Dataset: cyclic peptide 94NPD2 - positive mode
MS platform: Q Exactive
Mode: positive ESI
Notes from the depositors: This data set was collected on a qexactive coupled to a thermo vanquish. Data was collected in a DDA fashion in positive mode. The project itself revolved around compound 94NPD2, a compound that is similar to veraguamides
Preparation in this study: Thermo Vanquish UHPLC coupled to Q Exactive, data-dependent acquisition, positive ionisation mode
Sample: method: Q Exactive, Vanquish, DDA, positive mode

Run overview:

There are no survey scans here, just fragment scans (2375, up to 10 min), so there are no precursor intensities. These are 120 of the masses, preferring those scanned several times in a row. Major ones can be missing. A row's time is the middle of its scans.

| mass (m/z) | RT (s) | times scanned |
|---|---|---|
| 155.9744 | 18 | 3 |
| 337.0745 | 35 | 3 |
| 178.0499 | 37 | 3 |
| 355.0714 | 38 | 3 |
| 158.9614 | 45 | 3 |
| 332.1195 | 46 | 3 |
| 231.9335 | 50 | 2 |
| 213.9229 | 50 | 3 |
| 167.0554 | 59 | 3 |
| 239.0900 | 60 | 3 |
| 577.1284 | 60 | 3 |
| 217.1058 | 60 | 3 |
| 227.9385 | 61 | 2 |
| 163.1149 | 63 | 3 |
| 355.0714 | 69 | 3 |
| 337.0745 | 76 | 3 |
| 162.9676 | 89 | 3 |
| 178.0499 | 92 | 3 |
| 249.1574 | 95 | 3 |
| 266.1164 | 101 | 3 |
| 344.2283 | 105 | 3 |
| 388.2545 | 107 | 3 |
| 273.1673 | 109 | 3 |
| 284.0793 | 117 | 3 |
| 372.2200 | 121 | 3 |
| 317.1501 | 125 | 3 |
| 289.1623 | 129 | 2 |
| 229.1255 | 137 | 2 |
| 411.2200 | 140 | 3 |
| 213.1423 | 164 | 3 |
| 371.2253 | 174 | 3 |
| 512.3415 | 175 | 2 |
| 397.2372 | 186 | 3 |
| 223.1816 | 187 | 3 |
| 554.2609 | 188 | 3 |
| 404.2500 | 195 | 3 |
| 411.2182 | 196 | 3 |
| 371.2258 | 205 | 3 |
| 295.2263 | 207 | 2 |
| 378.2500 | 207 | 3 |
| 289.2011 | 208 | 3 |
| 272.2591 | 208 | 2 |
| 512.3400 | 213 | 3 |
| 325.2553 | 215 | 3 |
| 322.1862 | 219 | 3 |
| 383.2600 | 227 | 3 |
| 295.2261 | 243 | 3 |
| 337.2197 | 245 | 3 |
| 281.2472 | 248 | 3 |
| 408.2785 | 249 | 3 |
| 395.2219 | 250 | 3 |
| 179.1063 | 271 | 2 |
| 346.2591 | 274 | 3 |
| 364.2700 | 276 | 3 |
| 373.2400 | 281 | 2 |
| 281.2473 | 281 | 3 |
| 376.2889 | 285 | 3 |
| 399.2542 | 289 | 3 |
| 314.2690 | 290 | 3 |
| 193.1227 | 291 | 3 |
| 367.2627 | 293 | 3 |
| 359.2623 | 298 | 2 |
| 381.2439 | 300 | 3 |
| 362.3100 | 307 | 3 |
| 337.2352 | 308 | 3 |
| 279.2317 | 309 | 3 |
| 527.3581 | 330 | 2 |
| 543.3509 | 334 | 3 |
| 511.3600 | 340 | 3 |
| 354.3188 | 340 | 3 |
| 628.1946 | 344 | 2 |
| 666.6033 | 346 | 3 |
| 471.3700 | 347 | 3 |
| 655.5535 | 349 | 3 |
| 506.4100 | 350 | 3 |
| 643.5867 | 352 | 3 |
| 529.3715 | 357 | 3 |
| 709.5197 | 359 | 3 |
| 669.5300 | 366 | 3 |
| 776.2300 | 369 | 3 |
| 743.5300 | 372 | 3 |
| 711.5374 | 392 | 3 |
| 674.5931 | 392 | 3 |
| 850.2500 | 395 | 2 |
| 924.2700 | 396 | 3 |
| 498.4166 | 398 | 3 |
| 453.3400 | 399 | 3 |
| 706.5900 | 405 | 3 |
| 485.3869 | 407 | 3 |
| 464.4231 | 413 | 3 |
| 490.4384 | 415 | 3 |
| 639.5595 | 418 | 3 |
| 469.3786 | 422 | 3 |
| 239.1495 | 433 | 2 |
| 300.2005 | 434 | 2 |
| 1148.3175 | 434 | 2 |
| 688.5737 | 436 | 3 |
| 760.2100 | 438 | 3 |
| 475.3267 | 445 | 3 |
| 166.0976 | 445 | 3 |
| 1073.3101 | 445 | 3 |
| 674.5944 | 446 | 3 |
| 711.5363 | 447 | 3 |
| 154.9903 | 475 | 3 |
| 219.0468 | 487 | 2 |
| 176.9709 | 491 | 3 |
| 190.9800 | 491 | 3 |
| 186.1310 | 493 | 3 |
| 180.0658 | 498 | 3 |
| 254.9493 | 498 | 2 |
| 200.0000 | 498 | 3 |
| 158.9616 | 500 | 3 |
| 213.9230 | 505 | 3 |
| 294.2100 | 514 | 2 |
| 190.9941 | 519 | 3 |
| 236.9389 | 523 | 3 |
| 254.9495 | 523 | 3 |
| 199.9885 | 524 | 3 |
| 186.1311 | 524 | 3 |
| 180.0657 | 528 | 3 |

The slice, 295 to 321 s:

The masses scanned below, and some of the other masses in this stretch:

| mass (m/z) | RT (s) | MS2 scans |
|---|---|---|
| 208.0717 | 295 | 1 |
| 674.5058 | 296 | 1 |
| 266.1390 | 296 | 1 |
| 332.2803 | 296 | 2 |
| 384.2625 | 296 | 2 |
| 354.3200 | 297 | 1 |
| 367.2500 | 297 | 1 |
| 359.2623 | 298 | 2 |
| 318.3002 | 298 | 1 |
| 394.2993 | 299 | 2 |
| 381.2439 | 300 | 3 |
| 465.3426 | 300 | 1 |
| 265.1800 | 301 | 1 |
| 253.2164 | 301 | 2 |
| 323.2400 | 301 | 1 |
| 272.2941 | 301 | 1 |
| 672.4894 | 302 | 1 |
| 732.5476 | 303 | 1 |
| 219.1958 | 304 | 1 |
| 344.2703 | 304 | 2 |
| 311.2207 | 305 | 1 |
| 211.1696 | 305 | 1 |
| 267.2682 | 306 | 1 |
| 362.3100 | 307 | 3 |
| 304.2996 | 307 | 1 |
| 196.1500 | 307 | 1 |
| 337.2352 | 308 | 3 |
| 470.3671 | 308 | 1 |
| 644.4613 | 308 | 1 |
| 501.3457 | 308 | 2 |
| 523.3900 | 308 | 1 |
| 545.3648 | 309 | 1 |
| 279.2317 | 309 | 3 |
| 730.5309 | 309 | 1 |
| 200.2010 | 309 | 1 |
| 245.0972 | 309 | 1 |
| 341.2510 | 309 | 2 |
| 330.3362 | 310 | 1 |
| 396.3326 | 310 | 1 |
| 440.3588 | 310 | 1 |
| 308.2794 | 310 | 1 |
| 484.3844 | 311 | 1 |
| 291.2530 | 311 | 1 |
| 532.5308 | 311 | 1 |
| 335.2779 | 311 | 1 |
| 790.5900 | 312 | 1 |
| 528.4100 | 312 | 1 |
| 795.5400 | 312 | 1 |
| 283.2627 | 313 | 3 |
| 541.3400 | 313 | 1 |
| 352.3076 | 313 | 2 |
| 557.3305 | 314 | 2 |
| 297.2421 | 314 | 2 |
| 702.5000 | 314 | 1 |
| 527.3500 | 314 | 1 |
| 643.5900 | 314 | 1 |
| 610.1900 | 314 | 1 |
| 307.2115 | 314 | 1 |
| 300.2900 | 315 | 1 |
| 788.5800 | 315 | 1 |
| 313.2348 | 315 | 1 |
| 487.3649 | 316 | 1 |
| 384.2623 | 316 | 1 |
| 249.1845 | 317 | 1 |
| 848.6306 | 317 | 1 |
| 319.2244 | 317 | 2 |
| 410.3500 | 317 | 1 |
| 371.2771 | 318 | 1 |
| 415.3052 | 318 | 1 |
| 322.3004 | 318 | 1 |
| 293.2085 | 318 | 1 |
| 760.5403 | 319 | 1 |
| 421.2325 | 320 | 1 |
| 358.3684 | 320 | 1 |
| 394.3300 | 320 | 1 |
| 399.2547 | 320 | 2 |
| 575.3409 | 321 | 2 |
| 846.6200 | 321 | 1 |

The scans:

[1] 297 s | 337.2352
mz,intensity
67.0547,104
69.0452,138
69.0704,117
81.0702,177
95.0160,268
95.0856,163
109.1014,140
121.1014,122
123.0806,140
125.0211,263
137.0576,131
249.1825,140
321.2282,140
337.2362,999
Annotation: Likely formula C18H34O4 ([M+Na]+, ion C18H34NaO4+). This ion alone may not settle the call.
Peak assignments:
- m/z 337.2362 precursor
- m/z 249.1825 C14H26NaO2+
- m/z 137.0576 C6H10NaO2+
- m/z 125.0211 C4H6NaO3+
- m/z 123.0806 C8H11O+
- m/z 121.1014 C9H13+
- m/z 109.1014 C8H13+
- m/z 95.0856 C7H11+
- m/z 81.0702 C6H9+
- m/z 69.0704 C5H9+
- m/z 67.0547 C5H7+

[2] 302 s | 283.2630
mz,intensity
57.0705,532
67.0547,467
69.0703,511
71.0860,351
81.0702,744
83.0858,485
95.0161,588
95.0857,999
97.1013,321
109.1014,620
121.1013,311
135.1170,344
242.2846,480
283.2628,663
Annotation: Likely formula C18H34O2 ([M+H]+, ion C18H35O2+).
Peak assignments:
- m/z 283.2628 precursor
- m/z 135.1170 C10H15+
- m/z 121.1013 C9H13+
- m/z 109.1014 C8H13+
- m/z 97.1013 C7H13+
- m/z 95.0857 C7H11+
- m/z 83.0858 C6H11+
- m/z 81.0702 C6H9+
- m/z 71.0860 C5H11+
- m/z 69.0703 C5H9+
- m/z 67.0547 C5H7+
- m/z 57.0705 C4H9+

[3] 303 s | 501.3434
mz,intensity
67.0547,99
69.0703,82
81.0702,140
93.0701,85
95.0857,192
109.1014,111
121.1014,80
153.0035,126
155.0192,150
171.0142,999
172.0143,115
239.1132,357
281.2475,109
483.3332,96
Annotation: Candidate ion formulas, none certain: C28H45N4O4+ 0.09. By mass alone: 121.1014 C9H13+, 109.1014 C8H13+, 95.0857 C7H11+, 93.0701 C7H9+, 81.0702 C6H9+, 69.0703 C5H9+, 67.0547 C5H7+.

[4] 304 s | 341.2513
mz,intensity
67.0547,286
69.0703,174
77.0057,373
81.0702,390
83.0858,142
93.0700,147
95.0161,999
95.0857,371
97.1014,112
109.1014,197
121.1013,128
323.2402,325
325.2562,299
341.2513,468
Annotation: Candidate ion formulas, none certain: C20H37O2S+ 0.73. Under C20H37O2S+: fragment formulas: 323.2402 C20H35OS+, 121.1013 C9H13+, 109.1014 C8H13+, 97.1014 C7H13+, 95.0857 C7H11+, 95.0161 C2H7O2S+, 93.0700 C7H9+, 83.0858 C6H11+, 81.0702 C6H9+, 77.0057 C2H5OS+, 69.0703 C5H9+, 67.0547 C5H7+. Neutral losses: H2O to 323.2402.

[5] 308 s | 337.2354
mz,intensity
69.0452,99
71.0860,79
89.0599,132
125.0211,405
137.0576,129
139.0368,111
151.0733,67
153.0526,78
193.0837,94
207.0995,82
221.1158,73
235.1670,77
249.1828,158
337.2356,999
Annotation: Ion formula probably C18H34NaO4+.
Peak assignments:
- m/z 337.2356 precursor
- m/z 249.1828 C14H26NaO2+
- m/z 235.1670 C13H24NaO2+
- m/z 221.1158 C11H18NaO3+
- m/z 207.0995 C10H16NaO3+
- m/z 193.0837 C9H14NaO3+
- m/z 153.0526 C6H10NaO3+
- m/z 151.0733 C7H12NaO2+
- m/z 139.0368 C5H8NaO3+
- m/z 137.0576 C6H10NaO2+
- m/z 125.0211 C4H6NaO3+
- m/z 71.0860 C5H11+

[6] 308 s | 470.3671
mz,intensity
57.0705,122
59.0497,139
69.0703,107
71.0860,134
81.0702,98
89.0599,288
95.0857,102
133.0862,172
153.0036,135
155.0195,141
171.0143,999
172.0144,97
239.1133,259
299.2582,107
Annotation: By mass alone: 95.0857 C7H11+, 89.0599 C4H9O2+, 81.0702 C6H9+, 71.0860 C5H11+, 69.0703 C5H9+, 59.0497 C3H7O+, 57.0705 C4H9+. Possible markers: 89.0599 (polyethylene glycol unit).

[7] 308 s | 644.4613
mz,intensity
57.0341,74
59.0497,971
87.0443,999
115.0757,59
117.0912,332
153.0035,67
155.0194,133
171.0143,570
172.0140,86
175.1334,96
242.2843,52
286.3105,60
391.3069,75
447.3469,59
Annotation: Likely formula C31H62O12 ([M+NH4]+, ion C31H66NO12+).
Peak assignments:
- m/z 391.3069 C21H43O6+
- m/z 286.3105 C18H40NO+
- m/z 242.2843 C16H36N+
- m/z 175.1334 C9H19O3+
- m/z 117.0912 C6H13O2+
- m/z 115.0757 C6H11O2+
- m/z 87.0443 C4H7O2+
- m/z 59.0497 C3H7O+
- m/z 57.0341 C3H5O+

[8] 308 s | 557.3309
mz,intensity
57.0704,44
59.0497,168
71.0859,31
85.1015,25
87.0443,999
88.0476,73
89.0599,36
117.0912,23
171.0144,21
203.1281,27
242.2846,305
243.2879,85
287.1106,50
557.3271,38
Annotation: By mass alone: 87.0443 C4H7O2+, 59.0497 C3H7O+.

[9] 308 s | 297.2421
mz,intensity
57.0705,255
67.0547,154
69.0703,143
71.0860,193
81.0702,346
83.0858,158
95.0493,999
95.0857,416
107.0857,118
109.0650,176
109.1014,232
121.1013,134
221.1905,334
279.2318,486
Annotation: The ion is C18H33O3+.
Peak assignments:
- m/z 279.2318 C18H31O2+
- m/z 221.1905 C15H25O+
- m/z 121.1013 C9H13+
- m/z 109.1014 C8H13+
- m/z 109.0650 C7H9O+
- m/z 107.0857 C8H11+
- m/z 95.0857 C7H11+
- m/z 95.0493 C6H7O+
- m/z 83.0858 C6H11+
- m/z 81.0702 C6H9+
- m/z 71.0860 C5H11+
- m/z 69.0703 C5H9+
- m/z 67.0547 C5H7+
- m/z 57.0705 C4H9+

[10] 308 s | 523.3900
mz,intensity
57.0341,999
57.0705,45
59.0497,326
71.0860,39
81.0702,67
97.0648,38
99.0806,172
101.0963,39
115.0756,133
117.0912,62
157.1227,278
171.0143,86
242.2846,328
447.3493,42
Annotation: Candidate ion formulas, none certain: C33H51N2O3+ 0.32. By mass alone: 157.1227 C9H17O2+, 81.0702 C6H9+, 59.0497 C3H7O+, 57.0341 C3H5O+.

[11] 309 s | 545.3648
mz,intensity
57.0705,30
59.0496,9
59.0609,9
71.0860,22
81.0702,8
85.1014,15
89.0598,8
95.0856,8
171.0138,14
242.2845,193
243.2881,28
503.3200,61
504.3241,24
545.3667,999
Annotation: The ion is C27H54NaO9+. This ion alone may not settle the call.

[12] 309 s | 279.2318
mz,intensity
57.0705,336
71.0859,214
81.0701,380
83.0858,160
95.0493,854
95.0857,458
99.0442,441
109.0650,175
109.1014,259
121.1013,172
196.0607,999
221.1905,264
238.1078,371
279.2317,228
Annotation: The ion is C18H31O2+.
Peak assignments:
- m/z 279.2317 precursor
- m/z 221.1905 C15H25O+
- m/z 121.1013 C9H13+
- m/z 109.1014 C8H13+
- m/z 109.0650 C7H9O+
- m/z 99.0442 C5H7O2+
- m/z 95.0857 C7H11+
- m/z 95.0493 C6H7O+
- m/z 83.0858 C6H11+
- m/z 81.0701 C6H9+
- m/z 71.0859 C5H11+
- m/z 57.0705 C4H9+

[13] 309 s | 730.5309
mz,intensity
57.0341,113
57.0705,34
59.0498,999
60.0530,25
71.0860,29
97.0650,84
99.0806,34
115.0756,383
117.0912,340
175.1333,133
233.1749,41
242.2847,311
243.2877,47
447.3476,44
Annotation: Ion formula probably C36H76NO13+.
Peak assignments:
- m/z 242.2847 C16H36N+
- m/z 233.1749 C12H25O4+
- m/z 175.1333 C9H19O3+
- m/z 117.0912 C6H13O2+
- m/z 115.0756 C6H11O2+
- m/z 97.0650 C6H9O+
- m/z 59.0498 C3H7O+
- m/z 57.0341 C3H5O+

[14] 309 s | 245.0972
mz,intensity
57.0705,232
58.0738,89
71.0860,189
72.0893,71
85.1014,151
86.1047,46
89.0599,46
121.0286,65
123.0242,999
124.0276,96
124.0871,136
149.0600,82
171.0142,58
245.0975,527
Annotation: Likely formula C15H13FO2 ([M+H]+, ion C15H14FO2+). Class: Benzene and substituted derivatives.
Peak assignments:
- m/z 245.0975 precursor
- m/z 149.0600 C9H9O2+
- m/z 123.0242 C7H4FO+
- m/z 121.0286 C7H5O2+
- m/z 57.0705 C4H9+

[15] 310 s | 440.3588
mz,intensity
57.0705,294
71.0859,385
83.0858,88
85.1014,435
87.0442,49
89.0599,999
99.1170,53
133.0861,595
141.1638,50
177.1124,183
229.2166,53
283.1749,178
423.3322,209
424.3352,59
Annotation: Tentatively CCCCCCCCCCOCCOCCOCCOCCOCCOCCO or a related isomer (C22H46O7, [M+NH4]+). Class: Organooxygen compounds.
Peak assignments:
- m/z 423.3322 C22H47O7+
- m/z 283.1749 C12H27O7+
- m/z 229.2166 C14H29O2+
- m/z 177.1124 C8H17O4+
- m/z 141.1638 C10H21+
- m/z 133.0861 C6H13O3+
- m/z 99.1170 C7H15+
- m/z 89.0599 C4H9O2+
- m/z 87.0442 C4H7O2+
- m/z 85.1014 C6H13+
- m/z 83.0858 C6H11+
- m/z 71.0859 C5H11+
- m/z 57.0705 C4H9+

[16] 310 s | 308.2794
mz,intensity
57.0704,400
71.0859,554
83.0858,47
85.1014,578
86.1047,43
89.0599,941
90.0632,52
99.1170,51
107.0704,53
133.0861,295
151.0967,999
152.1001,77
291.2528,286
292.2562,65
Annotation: Likely formula C16H34O4 ([M+NH4]+, ion C16H38NO4+).
Structure candidates for C16H34O4 [M+NH4]+, most likely first:
- 2-[2-(2-decoxyethoxy)ethoxy]ethanol, CCCCCCCCCCOCCOCCOCCO 49%
- 2-[2-[2-(8-methylnonoxy)ethoxy]ethoxy]ethanol, CC(C)CCCCCCCOCCOCCOCCO 14%
- 2-[2-[2-(3-methylnonoxy)ethoxy]ethoxy]ethanol, CCCCCCC(C)CCOCCOCCOCCO 6%
- 2-[2-[2-(7-methylnonoxy)ethoxy]ethoxy]ethanol, CCC(C)CCCCCCOCCOCCOCCO 4%
- other 27%
Peak assignments:
- m/z 291.2528 C16H35O4+
- m/z 151.0967 C6H15O4+
- m/z 107.0704 C4H11O3+
- m/z 99.1170 C7H15+
- m/z 85.1014 C6H13+
- m/z 83.0858 C6H11+
- m/z 71.0859 C5H11+
- m/z 57.0704 C4H9+

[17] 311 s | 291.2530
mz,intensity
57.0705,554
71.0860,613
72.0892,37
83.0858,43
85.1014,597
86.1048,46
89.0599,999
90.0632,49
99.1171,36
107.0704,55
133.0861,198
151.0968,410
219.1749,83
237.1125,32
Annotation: Appears at about the same time as scan 16, and the two masses fit one molecule, C16H34O4, as [M+NH4]+ there and [M+H]+ here. Tentatively 2-[2-(2-decoxyethoxy)ethoxy]ethanol, CCCCCCCCCCOCCOCCOCCO or a related isomer (C16H34O4, [M+H]+). Class: Organooxygen compounds.
Peak assignments:
- m/z 151.0968 C6H15O4+
- m/z 107.0704 C4H11O3+
- m/z 85.1014 C6H13+
- m/z 83.0858 C6H11+
- m/z 71.0860 C5H11+
- m/z 57.0705 C4H9+

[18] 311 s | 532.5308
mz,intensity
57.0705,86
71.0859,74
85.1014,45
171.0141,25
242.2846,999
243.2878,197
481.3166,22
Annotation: By mass alone: 71.0859 C5H11+, 57.0705 C4H9+.

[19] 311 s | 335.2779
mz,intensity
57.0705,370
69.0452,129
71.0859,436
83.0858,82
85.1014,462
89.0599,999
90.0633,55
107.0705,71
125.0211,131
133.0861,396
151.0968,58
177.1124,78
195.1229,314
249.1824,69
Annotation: The ion is C18H39O5+. Class: Organooxygen compounds.
Peak assignments:
- m/z 195.1229 C8H19O5+
- m/z 151.0968 C6H15O4+
- m/z 107.0705 C4H11O3+
- m/z 85.1014 C6H13+
- m/z 83.0858 C6H11+
- m/z 71.0859 C5H11+
- m/z 57.0705 C4H9+

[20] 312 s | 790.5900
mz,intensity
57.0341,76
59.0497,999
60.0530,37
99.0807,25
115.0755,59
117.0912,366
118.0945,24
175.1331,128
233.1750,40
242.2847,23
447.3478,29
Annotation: [M+NH4]+ of C39H80O14, probably CC(O)COC(C)COC(C)COC(C)COC(C)COC(C)COC(C)COC(C)COC(C)COC(C)COC(C)COC(C)COC(C)CO. Class: Organooxygen compounds.
Structure candidates for C39H80O14 [M+NH4]+, most likely first:
- CC(O)COC(C)COC(C)COC(C)COC(C)COC(C)COC(C)COC(C)COC(C)COC(C)COC(C)COC(C)COC(C)CO 77%
- other 23%
Peak assignments:
- m/z 233.1750 C12H25O4+
- m/z 175.1331 C9H19O3+
- m/z 117.0912 C6H13O2+
- m/z 115.0755 C6H11O2+
- m/z 59.0497 C3H7O+
- m/z 57.0341 C3H5O+

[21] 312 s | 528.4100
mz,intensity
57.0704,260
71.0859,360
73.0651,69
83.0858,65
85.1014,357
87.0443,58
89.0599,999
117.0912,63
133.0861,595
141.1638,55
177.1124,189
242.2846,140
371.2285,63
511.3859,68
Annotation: [M+NH4]+ of C26H54O9; probably CCCCCCCCCCOCCOCCOCCOCCOCCOCCOCCOCCO or a near isomer. Class: Organooxygen compounds.
Peak assignments:
- m/z 511.3859 C26H55O9+
- m/z 371.2285 C16H35O9+
- m/z 242.2846 C16H36N+
- m/z 177.1124 C8H17O4+
- m/z 141.1638 C10H21+
- m/z 133.0861 C6H13O3+
- m/z 117.0912 C6H13O2+
- m/z 89.0599 C4H9O2+
- m/z 87.0443 C4H7O2+
- m/z 85.1014 C6H13+
- m/z 83.0858 C6H11+
- m/z 73.0651 C4H9O+
- m/z 71.0859 C5H11+
- m/z 57.0704 C4H9+

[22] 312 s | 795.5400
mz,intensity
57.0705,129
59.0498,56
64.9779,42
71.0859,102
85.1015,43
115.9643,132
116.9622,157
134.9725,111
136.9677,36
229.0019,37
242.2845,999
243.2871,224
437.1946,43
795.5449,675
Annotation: Elutes with scan 20, and the two masses fit one molecule, C39H80O14, as [M+NH4]+ there and [M+Na]+ here. The ion is then C39H80NaO14+.

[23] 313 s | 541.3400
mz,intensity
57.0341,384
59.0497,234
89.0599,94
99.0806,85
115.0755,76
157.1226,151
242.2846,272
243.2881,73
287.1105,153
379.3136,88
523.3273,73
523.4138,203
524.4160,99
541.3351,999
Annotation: Neutral losses: H2O to 523.3273. By mass alone: 157.1226 C9H17O2+, 89.0599 C4H9O2+, 59.0497 C3H7O+, 57.0341 C3H5O+. Possible markers: 89.0599 (polyethylene glycol unit).

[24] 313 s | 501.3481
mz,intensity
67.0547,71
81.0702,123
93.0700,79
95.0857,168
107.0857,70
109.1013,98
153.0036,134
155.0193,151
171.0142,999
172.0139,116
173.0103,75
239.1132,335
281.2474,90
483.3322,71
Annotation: By mass alone: 109.1013 C8H13+, 107.0857 C8H11+, 95.0857 C7H11+, 93.0700 C7H9+, 81.0702 C6H9+, 67.0547 C5H7+.

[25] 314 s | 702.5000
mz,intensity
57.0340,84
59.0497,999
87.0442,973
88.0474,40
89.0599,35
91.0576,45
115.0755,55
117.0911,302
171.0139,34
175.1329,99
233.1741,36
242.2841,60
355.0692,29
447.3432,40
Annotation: Ion formula probably C34H72NO13+. The call may need more than this one scan.
Peak assignments:
- m/z 242.2841 C16H36N+
- m/z 175.1329 C9H19O3+
- m/z 117.0911 C6H13O2+
- m/z 115.0755 C6H11O2+
- m/z 87.0442 C4H7O2+
- m/z 59.0497 C3H7O+
- m/z 57.0340 C3H5O+

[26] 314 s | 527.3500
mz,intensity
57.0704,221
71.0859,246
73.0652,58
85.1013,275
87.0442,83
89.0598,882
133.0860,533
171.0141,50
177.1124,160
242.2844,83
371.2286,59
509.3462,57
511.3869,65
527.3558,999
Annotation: By mass alone: 89.0598 C4H9O2+, 87.0442 C4H7O2+, 85.1013 C6H13+, 73.0652 C4H9O+, 71.0859 C5H11+, 57.0704 C4H9+. Possible markers: 89.0598 (polyethylene glycol unit).

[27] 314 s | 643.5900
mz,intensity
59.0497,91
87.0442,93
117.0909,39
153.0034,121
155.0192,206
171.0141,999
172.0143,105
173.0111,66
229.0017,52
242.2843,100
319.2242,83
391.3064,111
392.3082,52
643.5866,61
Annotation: By mass alone: 87.0442 C4H7O2+, 59.0497 C3H7O+.

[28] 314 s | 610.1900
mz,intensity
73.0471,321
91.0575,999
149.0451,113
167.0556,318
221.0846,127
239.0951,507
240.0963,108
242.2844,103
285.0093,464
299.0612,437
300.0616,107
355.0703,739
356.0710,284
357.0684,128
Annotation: Reads as siloxane background ion.

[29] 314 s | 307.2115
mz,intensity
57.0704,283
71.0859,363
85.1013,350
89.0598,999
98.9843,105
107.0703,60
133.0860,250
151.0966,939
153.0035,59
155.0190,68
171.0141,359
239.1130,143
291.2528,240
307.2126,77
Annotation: Ion formula probably C19H31OS+. A better scan would help confirm this. Some main peaks are unassigned, so the spectrum may be mixed.

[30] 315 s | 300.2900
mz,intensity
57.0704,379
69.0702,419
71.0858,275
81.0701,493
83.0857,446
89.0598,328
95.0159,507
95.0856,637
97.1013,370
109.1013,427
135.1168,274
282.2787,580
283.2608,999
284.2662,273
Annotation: This mass peaks at the same time as that of scan 2, and together they fit one molecule, C18H34O2, as [M+H]+ there and [M+NH4]+ here. The ion is then C18H38NO2+.
Peak assignments:
- m/z 282.2787 C18H36NO+
- m/z 135.1168 C10H15+
- m/z 109.1013 C8H13+
- m/z 97.1013 C7H13+
- m/z 95.0856 C7H11+
- m/z 83.0857 C6H11+
- m/z 81.0701 C6H9+
- m/z 71.0858 C5H11+
- m/z 69.0702 C5H9+
- m/z 57.0704 C4H9+

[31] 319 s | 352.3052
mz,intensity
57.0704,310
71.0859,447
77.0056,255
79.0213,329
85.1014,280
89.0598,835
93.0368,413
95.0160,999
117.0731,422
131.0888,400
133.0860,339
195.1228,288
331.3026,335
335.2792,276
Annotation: Ion formula probably C18H42NO5+. A better scan would help confirm this. Some main peaks are unassigned, so the spectrum may be mixed.

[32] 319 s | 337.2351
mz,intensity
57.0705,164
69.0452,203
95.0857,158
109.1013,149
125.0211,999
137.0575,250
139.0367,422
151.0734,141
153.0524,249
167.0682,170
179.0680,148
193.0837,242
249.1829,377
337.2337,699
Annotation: Candidate ion formulas, none certain: C18H34NaO4+ 0.10. By mass alone: 109.1013 C8H13+, 95.0857 C7H11+, 69.0452 C3H5N2+, 57.0705 C4H9+.

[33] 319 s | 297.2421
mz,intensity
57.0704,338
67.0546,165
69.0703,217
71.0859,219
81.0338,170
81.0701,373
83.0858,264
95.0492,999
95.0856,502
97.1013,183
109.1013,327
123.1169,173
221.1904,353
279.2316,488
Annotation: The ion is C18H33O3+.
Peak assignments:
- m/z 279.2316 C18H31O2+
- m/z 221.1904 C15H25O+
- m/z 123.1169 C9H15+
- m/z 109.1013 C8H13+
- m/z 97.1013 C7H13+
- m/z 95.0856 C7H11+
- m/z 95.0492 C6H7O+
- m/z 83.0858 C6H11+
- m/z 81.0701 C6H9+
- m/z 81.0338 C5H5O+
- m/z 71.0859 C5H11+
- m/z 69.0703 C5H9+
- m/z 67.0546 C5H7+
- m/z 57.0704 C4H9+

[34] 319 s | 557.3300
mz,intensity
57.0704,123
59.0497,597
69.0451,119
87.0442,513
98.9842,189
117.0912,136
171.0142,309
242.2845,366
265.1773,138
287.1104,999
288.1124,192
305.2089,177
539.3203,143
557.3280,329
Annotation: Neutral losses: H2O to 539.3203. By mass alone: 87.0442 C4H7O2+, 69.0451 C3H5N2+, 59.0497 C3H7O+, 57.0704 C4H9+.

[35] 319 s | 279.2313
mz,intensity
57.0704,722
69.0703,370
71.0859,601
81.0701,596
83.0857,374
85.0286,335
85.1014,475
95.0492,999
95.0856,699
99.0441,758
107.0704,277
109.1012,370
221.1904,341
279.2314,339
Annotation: The ion is C18H31O2+.
Peak assignments:
- m/z 279.2314 precursor
- m/z 221.1904 C15H25O+
- m/z 109.1012 C8H13+
- m/z 99.0441 C5H7O2+
- m/z 95.0856 C7H11+
- m/z 95.0492 C6H7O+
- m/z 85.1014 C6H13+
- m/z 85.0286 C4H5O2+
- m/z 83.0857 C6H11+
- m/z 81.0701 C6H9+
- m/z 71.0859 C5H11+
- m/z 69.0703 C5H9+
- m/z 57.0704 C4H9+

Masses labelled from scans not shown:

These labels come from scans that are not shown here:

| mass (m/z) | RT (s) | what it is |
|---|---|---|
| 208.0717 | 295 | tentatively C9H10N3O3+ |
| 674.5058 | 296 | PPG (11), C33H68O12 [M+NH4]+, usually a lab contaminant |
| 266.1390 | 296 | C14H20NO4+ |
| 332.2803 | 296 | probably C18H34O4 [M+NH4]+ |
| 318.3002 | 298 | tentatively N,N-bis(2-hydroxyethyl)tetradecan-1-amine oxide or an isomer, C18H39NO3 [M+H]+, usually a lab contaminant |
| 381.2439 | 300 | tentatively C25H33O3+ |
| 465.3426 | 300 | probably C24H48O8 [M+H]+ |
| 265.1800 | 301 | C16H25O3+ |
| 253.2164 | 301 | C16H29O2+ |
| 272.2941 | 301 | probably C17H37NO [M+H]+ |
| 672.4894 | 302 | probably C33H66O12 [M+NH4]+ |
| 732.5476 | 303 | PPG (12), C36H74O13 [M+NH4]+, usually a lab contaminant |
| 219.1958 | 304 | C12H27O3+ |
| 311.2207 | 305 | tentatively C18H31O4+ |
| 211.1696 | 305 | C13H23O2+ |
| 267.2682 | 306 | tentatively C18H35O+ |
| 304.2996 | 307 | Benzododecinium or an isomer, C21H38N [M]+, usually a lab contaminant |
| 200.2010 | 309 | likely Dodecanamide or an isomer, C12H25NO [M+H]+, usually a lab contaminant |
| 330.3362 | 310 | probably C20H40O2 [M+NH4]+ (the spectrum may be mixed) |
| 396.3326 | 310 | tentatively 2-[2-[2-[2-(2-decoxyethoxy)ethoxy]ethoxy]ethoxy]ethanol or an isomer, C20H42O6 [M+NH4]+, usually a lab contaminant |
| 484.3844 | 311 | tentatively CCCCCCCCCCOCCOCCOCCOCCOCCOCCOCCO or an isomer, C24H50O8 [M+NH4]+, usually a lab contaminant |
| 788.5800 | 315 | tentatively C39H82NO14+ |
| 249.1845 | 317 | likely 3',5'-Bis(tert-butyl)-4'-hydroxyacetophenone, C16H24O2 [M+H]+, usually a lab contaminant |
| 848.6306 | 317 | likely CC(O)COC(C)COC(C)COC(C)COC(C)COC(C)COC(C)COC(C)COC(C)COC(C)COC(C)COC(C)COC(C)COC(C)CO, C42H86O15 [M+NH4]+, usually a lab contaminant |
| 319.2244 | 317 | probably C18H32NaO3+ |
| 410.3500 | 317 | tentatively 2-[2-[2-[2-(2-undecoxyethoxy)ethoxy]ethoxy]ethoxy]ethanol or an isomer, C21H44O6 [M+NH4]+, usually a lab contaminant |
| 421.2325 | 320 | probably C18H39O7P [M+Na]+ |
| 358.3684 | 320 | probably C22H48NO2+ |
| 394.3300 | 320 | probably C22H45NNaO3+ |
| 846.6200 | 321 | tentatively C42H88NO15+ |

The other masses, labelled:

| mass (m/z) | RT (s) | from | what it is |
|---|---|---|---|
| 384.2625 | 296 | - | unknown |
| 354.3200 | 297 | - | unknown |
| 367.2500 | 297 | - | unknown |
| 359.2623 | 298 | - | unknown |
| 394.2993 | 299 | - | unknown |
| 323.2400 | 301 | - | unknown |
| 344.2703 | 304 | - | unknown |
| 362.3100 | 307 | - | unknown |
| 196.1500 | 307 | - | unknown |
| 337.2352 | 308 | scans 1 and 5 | probably C18H34O4 [M+Na]+ |
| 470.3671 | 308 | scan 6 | unknown |
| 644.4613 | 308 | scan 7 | probably C31H62O12 [M+NH4]+ |
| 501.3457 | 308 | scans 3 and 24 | unknown |
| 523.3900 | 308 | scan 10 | unknown |
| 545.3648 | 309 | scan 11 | probably C27H54NaO9+ |
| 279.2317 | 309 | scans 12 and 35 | C18H31O2+ |
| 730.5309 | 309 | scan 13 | tentatively C36H76NO13+ |
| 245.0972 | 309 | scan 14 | probably C15H13FO2 [M+H]+ |
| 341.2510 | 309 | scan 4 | unknown |
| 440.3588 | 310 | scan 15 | tentatively CCCCCCCCCCOCCOCCOCCOCCOCCOCCO or an isomer, C22H46O7 [M+NH4]+, usually a lab contaminant |
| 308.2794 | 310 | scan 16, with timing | probably [M+NH4]+ of the molecule that gives 291.2530 (tentatively 2-[2-(2-decoxyethoxy)ethoxy]ethanol or an isomer), usually a lab contaminant |
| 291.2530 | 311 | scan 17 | tentatively 2-[2-(2-decoxyethoxy)ethoxy]ethanol or an isomer, C16H34O4 [M+H]+, usually a lab contaminant |
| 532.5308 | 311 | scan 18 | unknown |
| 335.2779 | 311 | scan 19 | C18H39O5+ |
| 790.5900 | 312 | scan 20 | likely CC(O)COC(C)COC(C)COC(C)COC(C)COC(C)COC(C)COC(C)COC(C)COC(C)COC(C)COC(C)COC(C)CO, C39H80O14 [M+NH4]+, usually a lab contaminant |
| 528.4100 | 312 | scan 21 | likely CCCCCCCCCCOCCOCCOCCOCCOCCOCCOCCOCCO or an isomer, C26H54O9 [M+NH4]+, usually a lab contaminant |
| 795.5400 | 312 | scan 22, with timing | probably [M+Na]+ of the molecule that gives 790.5900 (C39H80O14), usually a lab contaminant |
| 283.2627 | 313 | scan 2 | probably C18H34O2 [M+H]+ |
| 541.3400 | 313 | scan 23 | unknown |
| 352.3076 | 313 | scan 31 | tentatively C18H42NO5+ (the spectrum may be mixed), in a PEG-type series, so probably a contaminant |
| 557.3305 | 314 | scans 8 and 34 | unknown |
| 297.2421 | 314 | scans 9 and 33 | C18H33O3+ |
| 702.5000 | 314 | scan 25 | tentatively C34H72NO13+ |
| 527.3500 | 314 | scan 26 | unknown |
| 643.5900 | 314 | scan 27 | unknown |
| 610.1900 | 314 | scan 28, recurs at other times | probably a siloxane background ion (perhaps background, or a peak's tail) |
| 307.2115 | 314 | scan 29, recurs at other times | tentatively C19H31OS+ (the spectrum may be mixed) (perhaps background, or a peak's tail) |
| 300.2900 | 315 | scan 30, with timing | probably [M+NH4]+ of the molecule that gives 283.2627 (C18H34O2) |
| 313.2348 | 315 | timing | probably [M+Na]+ of the molecule that gives 291.2530 (tentatively 2-[2-(2-decoxyethoxy)ethoxy]ethanol or an isomer), usually a lab contaminant |
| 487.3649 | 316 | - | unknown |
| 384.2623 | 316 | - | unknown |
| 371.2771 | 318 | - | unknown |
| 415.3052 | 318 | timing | probably [M+Na]+ of the molecule that gives 410.3500 (C21H44O6), usually a lab contaminant |
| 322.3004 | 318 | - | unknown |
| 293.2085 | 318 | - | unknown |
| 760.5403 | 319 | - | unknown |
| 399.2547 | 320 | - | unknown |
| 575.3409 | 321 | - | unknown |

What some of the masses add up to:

- At 311 s, 3 masses probably come from one molecule, tentatively 2-[2-(2-decoxyethoxy)ethoxy]ethanol or an isomer (C16H34O4), usually a lab contaminant: 291.2530 [M+H]+, 313.2348 [M+Na]+ and 308.2794 [M+NH4]+.
- At 312 s, 2 masses probably come from one molecule, likely CC(O)COC(C)COC(C)COC(C)COC(C)COC(C)COC(C)COC(C)COC(C)COC(C)COC(C)COC(C)COC(C)CO (C39H80O14), usually a lab contaminant: 790.5900 [M+NH4]+ and 795.5400 [M+Na]+.
- At 313 s, 2 masses probably come from one molecule, C18H34O2: 283.2627 [M+H]+ and 300.2900 [M+NH4]+.
- At 317 s, 2 masses probably come from one molecule, tentatively 2-[2-[2-[2-(2-undecoxyethoxy)ethoxy]ethoxy]ethoxy]ethanol or an isomer (C21H44O6), usually a lab contaminant: 410.3500 [M+NH4]+ and 415.3052 [M+Na]+.